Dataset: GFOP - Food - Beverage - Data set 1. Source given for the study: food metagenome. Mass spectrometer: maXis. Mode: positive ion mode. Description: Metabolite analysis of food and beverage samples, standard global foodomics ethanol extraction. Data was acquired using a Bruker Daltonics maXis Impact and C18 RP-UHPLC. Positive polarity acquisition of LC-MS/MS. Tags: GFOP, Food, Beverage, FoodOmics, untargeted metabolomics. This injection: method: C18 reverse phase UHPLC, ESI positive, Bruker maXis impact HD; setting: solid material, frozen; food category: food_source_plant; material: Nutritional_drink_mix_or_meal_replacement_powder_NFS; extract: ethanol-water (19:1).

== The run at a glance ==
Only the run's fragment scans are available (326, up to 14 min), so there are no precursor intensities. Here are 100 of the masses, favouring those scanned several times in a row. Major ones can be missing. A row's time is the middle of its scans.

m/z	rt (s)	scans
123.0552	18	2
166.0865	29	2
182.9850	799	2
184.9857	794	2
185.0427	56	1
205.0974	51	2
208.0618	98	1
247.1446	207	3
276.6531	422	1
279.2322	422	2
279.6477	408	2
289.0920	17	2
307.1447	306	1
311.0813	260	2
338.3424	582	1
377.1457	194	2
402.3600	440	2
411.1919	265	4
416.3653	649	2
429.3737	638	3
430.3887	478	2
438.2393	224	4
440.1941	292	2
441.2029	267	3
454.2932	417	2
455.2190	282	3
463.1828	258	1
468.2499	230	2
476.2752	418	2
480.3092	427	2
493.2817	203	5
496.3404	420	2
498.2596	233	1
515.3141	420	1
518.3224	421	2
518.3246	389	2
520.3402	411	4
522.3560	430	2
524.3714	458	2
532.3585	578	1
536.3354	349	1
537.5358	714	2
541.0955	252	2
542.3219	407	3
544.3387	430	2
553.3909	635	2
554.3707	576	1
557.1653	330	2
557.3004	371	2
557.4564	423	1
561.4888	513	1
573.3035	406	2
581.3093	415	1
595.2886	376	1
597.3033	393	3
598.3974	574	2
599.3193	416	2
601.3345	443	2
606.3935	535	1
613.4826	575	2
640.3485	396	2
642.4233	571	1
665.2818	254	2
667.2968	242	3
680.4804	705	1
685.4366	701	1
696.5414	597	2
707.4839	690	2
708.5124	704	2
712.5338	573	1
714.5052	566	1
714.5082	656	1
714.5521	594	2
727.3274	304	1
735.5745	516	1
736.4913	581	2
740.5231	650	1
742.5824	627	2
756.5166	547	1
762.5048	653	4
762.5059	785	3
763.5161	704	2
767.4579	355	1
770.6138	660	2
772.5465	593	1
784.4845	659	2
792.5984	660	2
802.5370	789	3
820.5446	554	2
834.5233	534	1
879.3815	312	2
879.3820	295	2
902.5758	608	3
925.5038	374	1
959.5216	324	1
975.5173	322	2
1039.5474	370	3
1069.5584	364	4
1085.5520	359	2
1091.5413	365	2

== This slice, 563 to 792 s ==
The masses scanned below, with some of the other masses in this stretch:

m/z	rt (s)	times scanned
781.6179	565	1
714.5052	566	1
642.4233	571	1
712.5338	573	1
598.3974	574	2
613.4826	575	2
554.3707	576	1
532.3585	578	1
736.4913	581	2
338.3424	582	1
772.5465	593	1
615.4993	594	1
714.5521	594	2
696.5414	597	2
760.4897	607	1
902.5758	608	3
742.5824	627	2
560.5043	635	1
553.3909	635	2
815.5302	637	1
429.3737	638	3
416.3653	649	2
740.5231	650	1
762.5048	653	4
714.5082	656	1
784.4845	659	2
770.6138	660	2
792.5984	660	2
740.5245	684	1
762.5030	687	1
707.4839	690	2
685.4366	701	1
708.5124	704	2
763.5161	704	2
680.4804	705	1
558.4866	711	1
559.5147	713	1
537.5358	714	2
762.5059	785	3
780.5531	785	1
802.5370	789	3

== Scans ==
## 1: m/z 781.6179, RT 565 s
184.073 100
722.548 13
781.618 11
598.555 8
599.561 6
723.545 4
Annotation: Ion formula C43H87N2NaO6P+; adduct and structure open. Likely class: Sphingolipids.
Annotated peaks: 722.548: C40H78NNaO6P+ loss of C3H9N | 781.618: precursor

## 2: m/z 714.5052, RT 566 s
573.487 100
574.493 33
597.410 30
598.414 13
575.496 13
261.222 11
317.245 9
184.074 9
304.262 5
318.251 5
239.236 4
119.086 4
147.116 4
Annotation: Ion formula C39H73NO8P+; adduct and structure open. Likely class: Glycerophospholipids.
Annotated peaks: 119.086: C9H11+ | 147.116: C11H15+ | 184.074: C5H15NO4P+ | 239.236: C16H31O+ | 261.222: C18H29O+ | 573.487: C37H65O4+

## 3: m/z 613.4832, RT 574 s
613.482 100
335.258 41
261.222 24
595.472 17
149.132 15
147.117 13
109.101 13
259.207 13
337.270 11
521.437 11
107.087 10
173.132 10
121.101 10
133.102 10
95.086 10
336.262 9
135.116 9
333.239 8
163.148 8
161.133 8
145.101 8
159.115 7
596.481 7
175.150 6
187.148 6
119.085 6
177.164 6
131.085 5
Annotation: Likely formula C39H64O5 ([M+H]+, ion C39H65O5+). Likely class: Glycerolipids.
Annotated peaks: 95.086: C7H11+ | 109.101: C8H13+ | 121.101: C9H13+ | 131.085: C10H11+ | 133.102: C10H13+ | 135.116: C10H15+ | 145.101: C11H13+ | 147.117: C11H15+ | 149.132: C11H17+ | 161.133: C12H17+ | 163.148: C12H19+ | 173.132: C13H17+ | 177.164: C13H21+ | 187.148: C14H19+ | 259.207: C18H27O+ | 261.222: C18H29O+ | 335.258: C21H35O3+ | 521.437: C36H57O2+ loss of C3H8O3 | 595.472: C39H63O4+ loss of H2O | 596.481: C39H64O4+• | 613.482: precursor

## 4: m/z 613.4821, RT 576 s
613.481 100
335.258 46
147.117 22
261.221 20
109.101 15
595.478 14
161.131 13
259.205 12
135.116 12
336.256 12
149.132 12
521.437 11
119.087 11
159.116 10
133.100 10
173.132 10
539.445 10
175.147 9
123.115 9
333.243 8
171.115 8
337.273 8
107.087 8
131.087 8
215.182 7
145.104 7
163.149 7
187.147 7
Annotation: Likely formula C39H64O5 ([M+H]+, ion C39H65O5+). Likely class: Glycerolipids.
Annotated peaks: 109.101: C8H13+ | 135.116: C10H15+ | 147.117: C11H15+ | 149.132: C11H17+ | 159.116: C12H15+ | 163.149: C12H19+ | 173.132: C13H17+ | 175.147: C13H19+ | 259.205: C18H27O+ | 261.221: C18H29O+ | 333.243: C21H33O3+ | 335.258: C21H35O3+ | 337.273: C21H37O3+ | 521.437: C36H57O2+ loss of C3H8O3 | 539.445: C36H59O3+ loss of C3H6O2 | 613.481: precursor

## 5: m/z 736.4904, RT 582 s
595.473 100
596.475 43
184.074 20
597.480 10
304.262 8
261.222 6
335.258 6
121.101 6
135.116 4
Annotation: Ion formula C41H71NO8P+; adduct and structure open. Likely class: Glycerophospholipids.
Annotated peaks: 121.101: C9H13+ | 135.116: C10H15+ | 184.074: C5H15NO4P+ | 261.222: C18H29O+ | 335.258: C21H35O3+ | 595.473: C39H63O4+

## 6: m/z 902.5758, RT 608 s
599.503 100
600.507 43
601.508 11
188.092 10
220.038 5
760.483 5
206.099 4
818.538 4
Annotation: Likely formula C47H84NO13P ([M+H]+, ion C47H85NO13P+). Likely class: Glycerophospholipids.
Annotated peaks: 188.092: C8H14NO4+ | 220.038: C7H11NO5P+ | 599.503: C39H67O4+
Ranked candidates for C47H84NO13P [M+H]+: CCCCCC=CCC=CCCCCCCCC(=O)OCC(COP(=O)(O)OCCNCC1(O)OCC(O)C(O)C1O)OC(=O)CCCCCCCC=CCC=CCCCCC (in silico): 22% | not listed: 78%

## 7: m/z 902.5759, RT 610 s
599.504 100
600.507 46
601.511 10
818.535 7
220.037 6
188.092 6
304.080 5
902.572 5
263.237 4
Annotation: Ion formula C47H85NO13P+; adduct and structure open. Likely class: Glycerophospholipids.
Annotated peaks: 188.092: C8H14NO4+ | 220.037: C7H11NO5P+ | 263.237: C18H31O+ | 304.080: C8H19NO9P+ | 599.504: C39H67O4+ | 818.535: C46H77NO9P+ | 902.572: precursor

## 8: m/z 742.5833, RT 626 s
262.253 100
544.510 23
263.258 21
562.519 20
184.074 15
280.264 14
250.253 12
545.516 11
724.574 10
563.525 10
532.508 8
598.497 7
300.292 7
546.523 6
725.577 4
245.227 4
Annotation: Likely formula C42H79NO9 ([M+H]+, ion C42H80NO9+). Likely class: Sphingolipids.
Annotated peaks: 245.227: C18H29+ | 250.253: C17H32N+ | 262.253: C18H32N+ | 280.264: C18H34NO+ | 532.508: C35H66NO2+ | 544.510: C36H66NO2+ | 562.519: C36H68NO3+ | 724.574: C42H78NO8+ loss of H2O

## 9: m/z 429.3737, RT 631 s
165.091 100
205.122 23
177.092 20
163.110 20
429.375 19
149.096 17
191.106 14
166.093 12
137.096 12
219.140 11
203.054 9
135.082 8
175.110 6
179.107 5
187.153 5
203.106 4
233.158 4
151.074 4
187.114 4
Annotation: Ion formula C29H49O2+; adduct and structure open. Likely class: Prenol lipids.
Annotated peaks: 137.096: C9H13O+ | 149.096: C10H13O+ | 165.091: C10H13O2+ | 177.092: C11H13O2+ | 179.107: C11H15O2+ | 191.106: C12H15O2+ | 205.122: C13H17O2+ | 429.375: precursor
Ranked candidates for C29H48O2 [M+H]+: Cc1c(C)c2c(c(C)c1O)CCC(C)(C=CCC(C)CCCC(C)CCCC(C)C)O2: 26% | not listed: 74%

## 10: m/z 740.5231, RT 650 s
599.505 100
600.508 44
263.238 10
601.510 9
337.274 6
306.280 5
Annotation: Lipid: PE 36:4 (C41H74NO8P, [M+H]+).
Annotated peaks: 306.280: C20H36NO+ | 337.274: C21H37O3+ | 599.505: C39H67O4+

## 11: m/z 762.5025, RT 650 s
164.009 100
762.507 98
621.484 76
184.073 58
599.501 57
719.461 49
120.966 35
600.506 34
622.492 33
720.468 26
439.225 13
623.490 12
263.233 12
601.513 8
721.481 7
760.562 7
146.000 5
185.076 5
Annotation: Comes out with scan 10, and the two masses fit one molecule, C41H74NO8P, as [M+H]+ there and [M+Na]+ here. So this ion is probably C41H74NNaO8P+.
Annotated peaks: 146.000: C4H5NO3P+ | 164.009: C2H8NNaO4P+ | 439.225: C23H36O6P+ | 599.501: C37H68NaO4+ | 719.461: C39H69NaO8P+ loss of C2H5N | 762.507: precursor

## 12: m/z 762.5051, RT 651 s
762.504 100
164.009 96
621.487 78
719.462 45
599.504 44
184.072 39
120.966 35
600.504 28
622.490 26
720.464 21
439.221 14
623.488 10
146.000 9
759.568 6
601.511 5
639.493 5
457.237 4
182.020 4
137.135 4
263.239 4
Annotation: Comes out with scan 10, and together they fit one molecule, C41H74NO8P, as [M+H]+ there and [M+Na]+ here. So this ion is probably C41H74NNaO8P+.
Annotated peaks: 146.000: C4H5NO3P+ | 164.009: C2H8NNaO4P+ | 599.504: C39H67O4+ | 719.462: C39H69NaO8P+ loss of C2H5N | 762.504: precursor

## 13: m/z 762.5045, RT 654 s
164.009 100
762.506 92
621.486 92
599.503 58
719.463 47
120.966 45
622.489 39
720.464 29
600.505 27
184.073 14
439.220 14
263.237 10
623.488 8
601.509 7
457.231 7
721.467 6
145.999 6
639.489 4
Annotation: Elutes with scan 10, and together they fit one molecule, C41H74NO8P, as [M+H]+ there and [M+Na]+ here. That would make the ion C41H74NNaO8P+.
Annotated peaks: 145.999: C2H6NNaO3P+ | 164.009: C2H8NNaO4P+ | 263.237: C18H31O+ | 639.489: C39H69NaO3P+ | 719.463: C39H69NaO8P+ loss of C2H5N | 762.506: precursor

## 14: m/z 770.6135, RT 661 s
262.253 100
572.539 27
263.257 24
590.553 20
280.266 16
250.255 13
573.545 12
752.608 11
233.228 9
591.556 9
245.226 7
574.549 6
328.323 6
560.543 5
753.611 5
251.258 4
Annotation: [M+H]+ of HexCer 38:2;O3, C44H83NO9.
Annotated peaks: 245.226: C18H29+ | 262.253: C18H32N+ | 590.553: C38H72NO3+

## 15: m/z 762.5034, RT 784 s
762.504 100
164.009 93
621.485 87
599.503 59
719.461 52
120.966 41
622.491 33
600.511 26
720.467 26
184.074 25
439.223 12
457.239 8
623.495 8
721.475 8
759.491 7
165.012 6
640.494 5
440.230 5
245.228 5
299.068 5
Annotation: Ion formula C41H74NNaO8P+; adduct and structure open. Likely class: Glycerophospholipids.
Annotated peaks: 164.009: C2H8NNaO4P+ | 184.074: C5H15NO4P+ | 439.223: C21H37NaO6P+ | 599.503: C39H67O4+ | 621.485: C39H66NaO4+ | 640.494: C40H66NO5+ | 719.461: C39H69NaO8P+ loss of C2H5N | 762.504: precursor

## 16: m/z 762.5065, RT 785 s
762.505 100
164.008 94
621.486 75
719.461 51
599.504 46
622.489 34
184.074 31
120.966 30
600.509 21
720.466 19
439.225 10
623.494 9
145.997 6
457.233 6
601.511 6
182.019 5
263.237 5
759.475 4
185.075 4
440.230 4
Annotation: Ion formula C41H74NNaO8P+; adduct and structure open. Likely class: Glycerophospholipids.
Annotated peaks: 145.997: C2H6NNaO3P+ | 164.008: C2H8NNaO4P+ | 182.019: C2H10NNaO5P+ | 263.237: C18H31O+ | 439.225: C23H36O6P+ | 457.233: C21H39NaO7P+ | 599.504: C39H67O4+ | 719.461: C39H69NaO8P+ loss of C2H5N | 762.505: precursor

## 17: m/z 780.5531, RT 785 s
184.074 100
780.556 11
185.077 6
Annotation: PC 36:5, C44H78NO8P, [M+H]+; phosphatidylcholine by its class-specific fragments. Sum composition; the individual chains are not resolved.
Annotated peaks: 184.074: C5H15NO4P+ | 780.556: precursor

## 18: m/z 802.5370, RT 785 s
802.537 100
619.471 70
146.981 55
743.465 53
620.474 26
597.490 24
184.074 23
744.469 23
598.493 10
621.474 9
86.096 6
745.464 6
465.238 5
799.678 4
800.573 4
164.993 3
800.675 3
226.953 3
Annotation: Elutes with scan 17, and together they fit one molecule, C44H78NO8P, as [M+H]+ there and [M+Na]+ here. [M+Na]+ of PC 36:5, C44H78NO8P.
Annotated peaks: 86.096: C5H12N+ | 146.981: C2H5NaO4P+ | 164.993: C2H7NaO5P+ | 465.238: C23H39NaO6P+ | 802.537: precursor

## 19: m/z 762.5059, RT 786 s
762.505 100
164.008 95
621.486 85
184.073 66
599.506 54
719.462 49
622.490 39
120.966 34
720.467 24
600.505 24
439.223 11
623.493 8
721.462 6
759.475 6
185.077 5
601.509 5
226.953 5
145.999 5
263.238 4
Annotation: Ion formula C41H74NNaO8P+; adduct and structure open. Likely class: Glycerophospholipids.
Annotated peaks: 164.008: C2H8NNaO4P+ | 439.223: C21H37NaO6P+ | 599.506: C39H67O4+ | 621.486: C39H66NaO4+ | 719.462: C39H69NaO8P+ loss of C2H5N | 762.505: precursor

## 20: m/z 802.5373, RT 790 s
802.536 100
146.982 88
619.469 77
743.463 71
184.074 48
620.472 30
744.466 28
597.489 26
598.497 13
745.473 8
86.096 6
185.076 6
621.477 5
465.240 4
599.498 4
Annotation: Appears at about the same time as scan 17, and the two masses fit one molecule, C44H78NO8P, as [M+H]+ there and [M+Na]+ here. That would make the ion C44H78NNaO8P+.
Annotated peaks: 86.096: C5H12N+ | 146.982: C2H5NaO4P+ | 465.240: C25H38O6P+ | 597.489: C39H65O4+ | 743.463: C41H69NaO8P+ loss of C3H9N | 802.536: precursor

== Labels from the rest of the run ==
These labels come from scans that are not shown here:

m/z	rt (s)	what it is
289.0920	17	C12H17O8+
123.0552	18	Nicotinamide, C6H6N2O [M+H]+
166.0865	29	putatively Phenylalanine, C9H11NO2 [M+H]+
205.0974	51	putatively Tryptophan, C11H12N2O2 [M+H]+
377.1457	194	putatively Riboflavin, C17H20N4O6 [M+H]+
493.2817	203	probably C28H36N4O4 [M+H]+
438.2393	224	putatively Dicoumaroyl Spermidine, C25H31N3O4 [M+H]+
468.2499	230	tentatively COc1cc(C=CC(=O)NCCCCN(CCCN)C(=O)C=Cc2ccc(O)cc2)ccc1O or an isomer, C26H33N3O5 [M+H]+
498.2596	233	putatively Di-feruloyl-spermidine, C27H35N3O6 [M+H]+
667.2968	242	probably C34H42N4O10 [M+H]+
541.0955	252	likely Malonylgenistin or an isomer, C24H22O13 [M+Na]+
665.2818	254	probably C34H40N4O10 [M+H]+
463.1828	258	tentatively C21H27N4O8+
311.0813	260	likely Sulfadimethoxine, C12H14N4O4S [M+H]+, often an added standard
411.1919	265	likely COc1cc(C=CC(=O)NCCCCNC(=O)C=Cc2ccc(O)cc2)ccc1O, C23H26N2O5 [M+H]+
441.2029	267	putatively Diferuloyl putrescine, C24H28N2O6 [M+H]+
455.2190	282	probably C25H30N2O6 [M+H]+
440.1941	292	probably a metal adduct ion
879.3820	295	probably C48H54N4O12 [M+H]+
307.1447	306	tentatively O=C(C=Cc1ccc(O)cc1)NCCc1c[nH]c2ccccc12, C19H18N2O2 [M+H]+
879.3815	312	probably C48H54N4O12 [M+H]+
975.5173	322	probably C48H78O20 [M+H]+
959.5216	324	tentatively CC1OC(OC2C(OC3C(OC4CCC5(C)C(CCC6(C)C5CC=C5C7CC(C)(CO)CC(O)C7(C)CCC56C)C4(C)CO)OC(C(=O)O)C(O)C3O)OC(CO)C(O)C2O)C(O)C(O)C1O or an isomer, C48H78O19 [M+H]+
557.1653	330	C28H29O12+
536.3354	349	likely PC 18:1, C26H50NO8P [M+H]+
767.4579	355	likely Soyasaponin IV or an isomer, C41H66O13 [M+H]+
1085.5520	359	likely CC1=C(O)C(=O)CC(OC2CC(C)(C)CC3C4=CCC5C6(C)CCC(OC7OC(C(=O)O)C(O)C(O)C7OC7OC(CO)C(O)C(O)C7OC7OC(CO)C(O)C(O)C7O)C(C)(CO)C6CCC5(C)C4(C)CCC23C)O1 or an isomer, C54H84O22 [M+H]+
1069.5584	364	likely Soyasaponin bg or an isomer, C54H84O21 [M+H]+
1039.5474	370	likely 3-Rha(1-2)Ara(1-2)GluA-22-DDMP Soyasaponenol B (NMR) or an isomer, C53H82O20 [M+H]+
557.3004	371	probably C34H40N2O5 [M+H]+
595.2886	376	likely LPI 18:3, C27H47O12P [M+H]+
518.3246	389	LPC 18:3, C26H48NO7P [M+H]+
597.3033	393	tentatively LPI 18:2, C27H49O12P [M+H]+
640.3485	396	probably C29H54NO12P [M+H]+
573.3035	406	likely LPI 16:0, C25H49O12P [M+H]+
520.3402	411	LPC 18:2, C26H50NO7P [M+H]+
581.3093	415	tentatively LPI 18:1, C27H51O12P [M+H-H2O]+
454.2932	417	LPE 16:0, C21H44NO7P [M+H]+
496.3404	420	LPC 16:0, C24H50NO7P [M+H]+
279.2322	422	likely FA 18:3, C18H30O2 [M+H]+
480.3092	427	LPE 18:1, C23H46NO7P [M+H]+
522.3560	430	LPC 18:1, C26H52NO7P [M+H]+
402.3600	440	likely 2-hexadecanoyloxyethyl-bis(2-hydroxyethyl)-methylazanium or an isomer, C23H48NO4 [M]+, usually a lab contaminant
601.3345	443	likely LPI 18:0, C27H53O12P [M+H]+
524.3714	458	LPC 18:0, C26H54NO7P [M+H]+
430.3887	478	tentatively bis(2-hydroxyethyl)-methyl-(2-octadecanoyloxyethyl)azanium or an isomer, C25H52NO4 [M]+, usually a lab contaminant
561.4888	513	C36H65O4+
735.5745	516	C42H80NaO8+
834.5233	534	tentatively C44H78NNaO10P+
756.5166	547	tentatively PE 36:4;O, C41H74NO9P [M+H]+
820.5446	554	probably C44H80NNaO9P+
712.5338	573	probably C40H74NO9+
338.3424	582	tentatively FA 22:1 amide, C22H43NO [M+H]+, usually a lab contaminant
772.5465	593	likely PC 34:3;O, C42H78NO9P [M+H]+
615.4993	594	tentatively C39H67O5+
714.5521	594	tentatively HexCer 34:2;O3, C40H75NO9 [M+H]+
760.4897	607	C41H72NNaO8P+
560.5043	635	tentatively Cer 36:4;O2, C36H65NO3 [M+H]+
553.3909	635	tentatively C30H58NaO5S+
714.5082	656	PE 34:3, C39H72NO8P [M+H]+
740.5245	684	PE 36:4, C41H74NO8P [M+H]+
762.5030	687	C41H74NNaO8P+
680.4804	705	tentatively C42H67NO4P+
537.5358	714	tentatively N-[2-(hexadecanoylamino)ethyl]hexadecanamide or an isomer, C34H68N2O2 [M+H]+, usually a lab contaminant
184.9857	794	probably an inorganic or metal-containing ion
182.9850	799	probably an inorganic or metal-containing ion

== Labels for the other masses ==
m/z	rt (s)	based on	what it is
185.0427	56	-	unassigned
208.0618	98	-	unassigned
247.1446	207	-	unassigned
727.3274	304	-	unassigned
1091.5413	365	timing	probably [M+Na]+ of the molecule that gives 1069.5584 (likely Soyasaponin bg or an isomer)
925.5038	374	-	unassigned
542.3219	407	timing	probably [M+Na]+ of the molecule that gives 520.3402 (LPC 18:2)
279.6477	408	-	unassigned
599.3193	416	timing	probably [M+H]+ of the molecule that gives 581.3093 (tentatively LPI 18:1)
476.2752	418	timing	probably [M+Na]+ of the molecule that gives 454.2932 (LPE 16:0)
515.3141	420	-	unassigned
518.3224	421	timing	probably [M+Na]+ of the molecule that gives 496.3404 (LPC 16:0)
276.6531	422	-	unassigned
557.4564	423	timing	probably [2M+H]+ of the molecule that gives 279.2322 (likely FA 18:3)
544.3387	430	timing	probably [M+Na]+ of the molecule that gives 522.3560 (LPC 18:1)
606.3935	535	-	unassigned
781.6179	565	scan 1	C43H87N2NaO6P+
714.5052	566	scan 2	C39H73NO8P+
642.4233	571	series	likely a PEG-type polymer or detergent, in a series 44.026 Da apart in neutral mass
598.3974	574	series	likely a PEG-type polymer or detergent, in a series 44.026 Da apart in neutral mass
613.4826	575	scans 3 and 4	probably C39H64O5 [M+H]+
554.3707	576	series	likely a PEG-type polymer or detergent, in a series 44.026 Da apart in neutral mass
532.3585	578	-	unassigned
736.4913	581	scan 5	C41H71NO8P+
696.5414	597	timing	probably [M+H-H2O]+ of the molecule that gives 714.5521 (tentatively HexCer 34:2;O3)
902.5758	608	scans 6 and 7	probably C47H84NO13P [M+H]+
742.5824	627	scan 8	probably C42H79NO9 [M+H]+
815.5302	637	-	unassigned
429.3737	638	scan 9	C29H49O2+
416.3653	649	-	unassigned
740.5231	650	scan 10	PE 36:4, C41H74NO8P [M+H]+
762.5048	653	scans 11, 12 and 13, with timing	probably [M+Na]+ of the molecule that gives 740.5231 (PE 36:4)
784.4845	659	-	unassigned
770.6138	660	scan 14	HexCer 38:2;O3, C44H83NO9 [M+H]+
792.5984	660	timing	probably [M+Na]+ of the molecule that gives 770.6138 (HexCer 38:2;O3)
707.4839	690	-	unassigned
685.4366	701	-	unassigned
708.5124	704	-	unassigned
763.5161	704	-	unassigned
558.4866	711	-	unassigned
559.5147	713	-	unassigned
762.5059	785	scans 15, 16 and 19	C41H74NNaO8P+
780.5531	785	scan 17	PC 36:5, C44H78NO8P [M+H]+
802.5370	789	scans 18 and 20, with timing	probably [M+Na]+ of the molecule that gives 780.5531 (PC 36:5)

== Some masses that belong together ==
- At 364 s, 2 masses probably come from one molecule, likely Soyasaponin bg or an isomer (C54H84O21): 1069.5584 [M+H]+ and 1091.5413 [M+Na]+.
- At 411 s, 2 masses probably come from one molecule, LPC 18:2 (C26H50NO7P): 520.3402 [M+H]+ and 542.3219 [M+Na]+.
- At 415 s, 2 masses probably come from one molecule, tentatively LPI 18:1 (C27H51O12P): 581.3093 [M+H-H2O]+ and 599.3193 [M+H]+.
- At 417 s, 2 masses probably come from one molecule, LPE 16:0 (C21H44NO7P): 454.2932 [M+H]+ and 476.2752 [M+Na]+.
- At 420 s, 2 masses probably come from one molecule, LPC 16:0 (C24H50NO7P): 496.3404 [M+H]+ and 518.3224 [M+Na]+.
- At 422 s, 2 masses probably come from one molecule, likely FA 18:3 (C18H30O2): 279.2322 [M+H]+ and 557.4564 [2M+H]+.
- At 430 s, 2 masses probably come from one molecule, LPC 18:1 (C26H52NO7P): 522.3560 [M+H]+ and 544.3387 [M+Na]+.
- At 594 s, 2 masses probably come from one molecule, tentatively HexCer 34:2;O3 (C40H75NO9): 714.5521 [M+H]+ and 696.5414 [M+H-H2O]+.
- At 650 s, 2 masses probably come from one molecule, PE 36:4 (C41H74NO8P): 740.5231 [M+H]+ and 762.5048 [M+Na]+.
- At 660 s, 2 masses probably come from one molecule, HexCer 38:2;O3 (C44H83NO9): 770.6138 [M+H]+ and 792.5984 [M+Na]+.
- At 785 s, 2 masses probably come from one molecule, PC 36:5 (C44H78NO8P): 780.5531 [M+H]+ and 802.5370 [M+Na]+.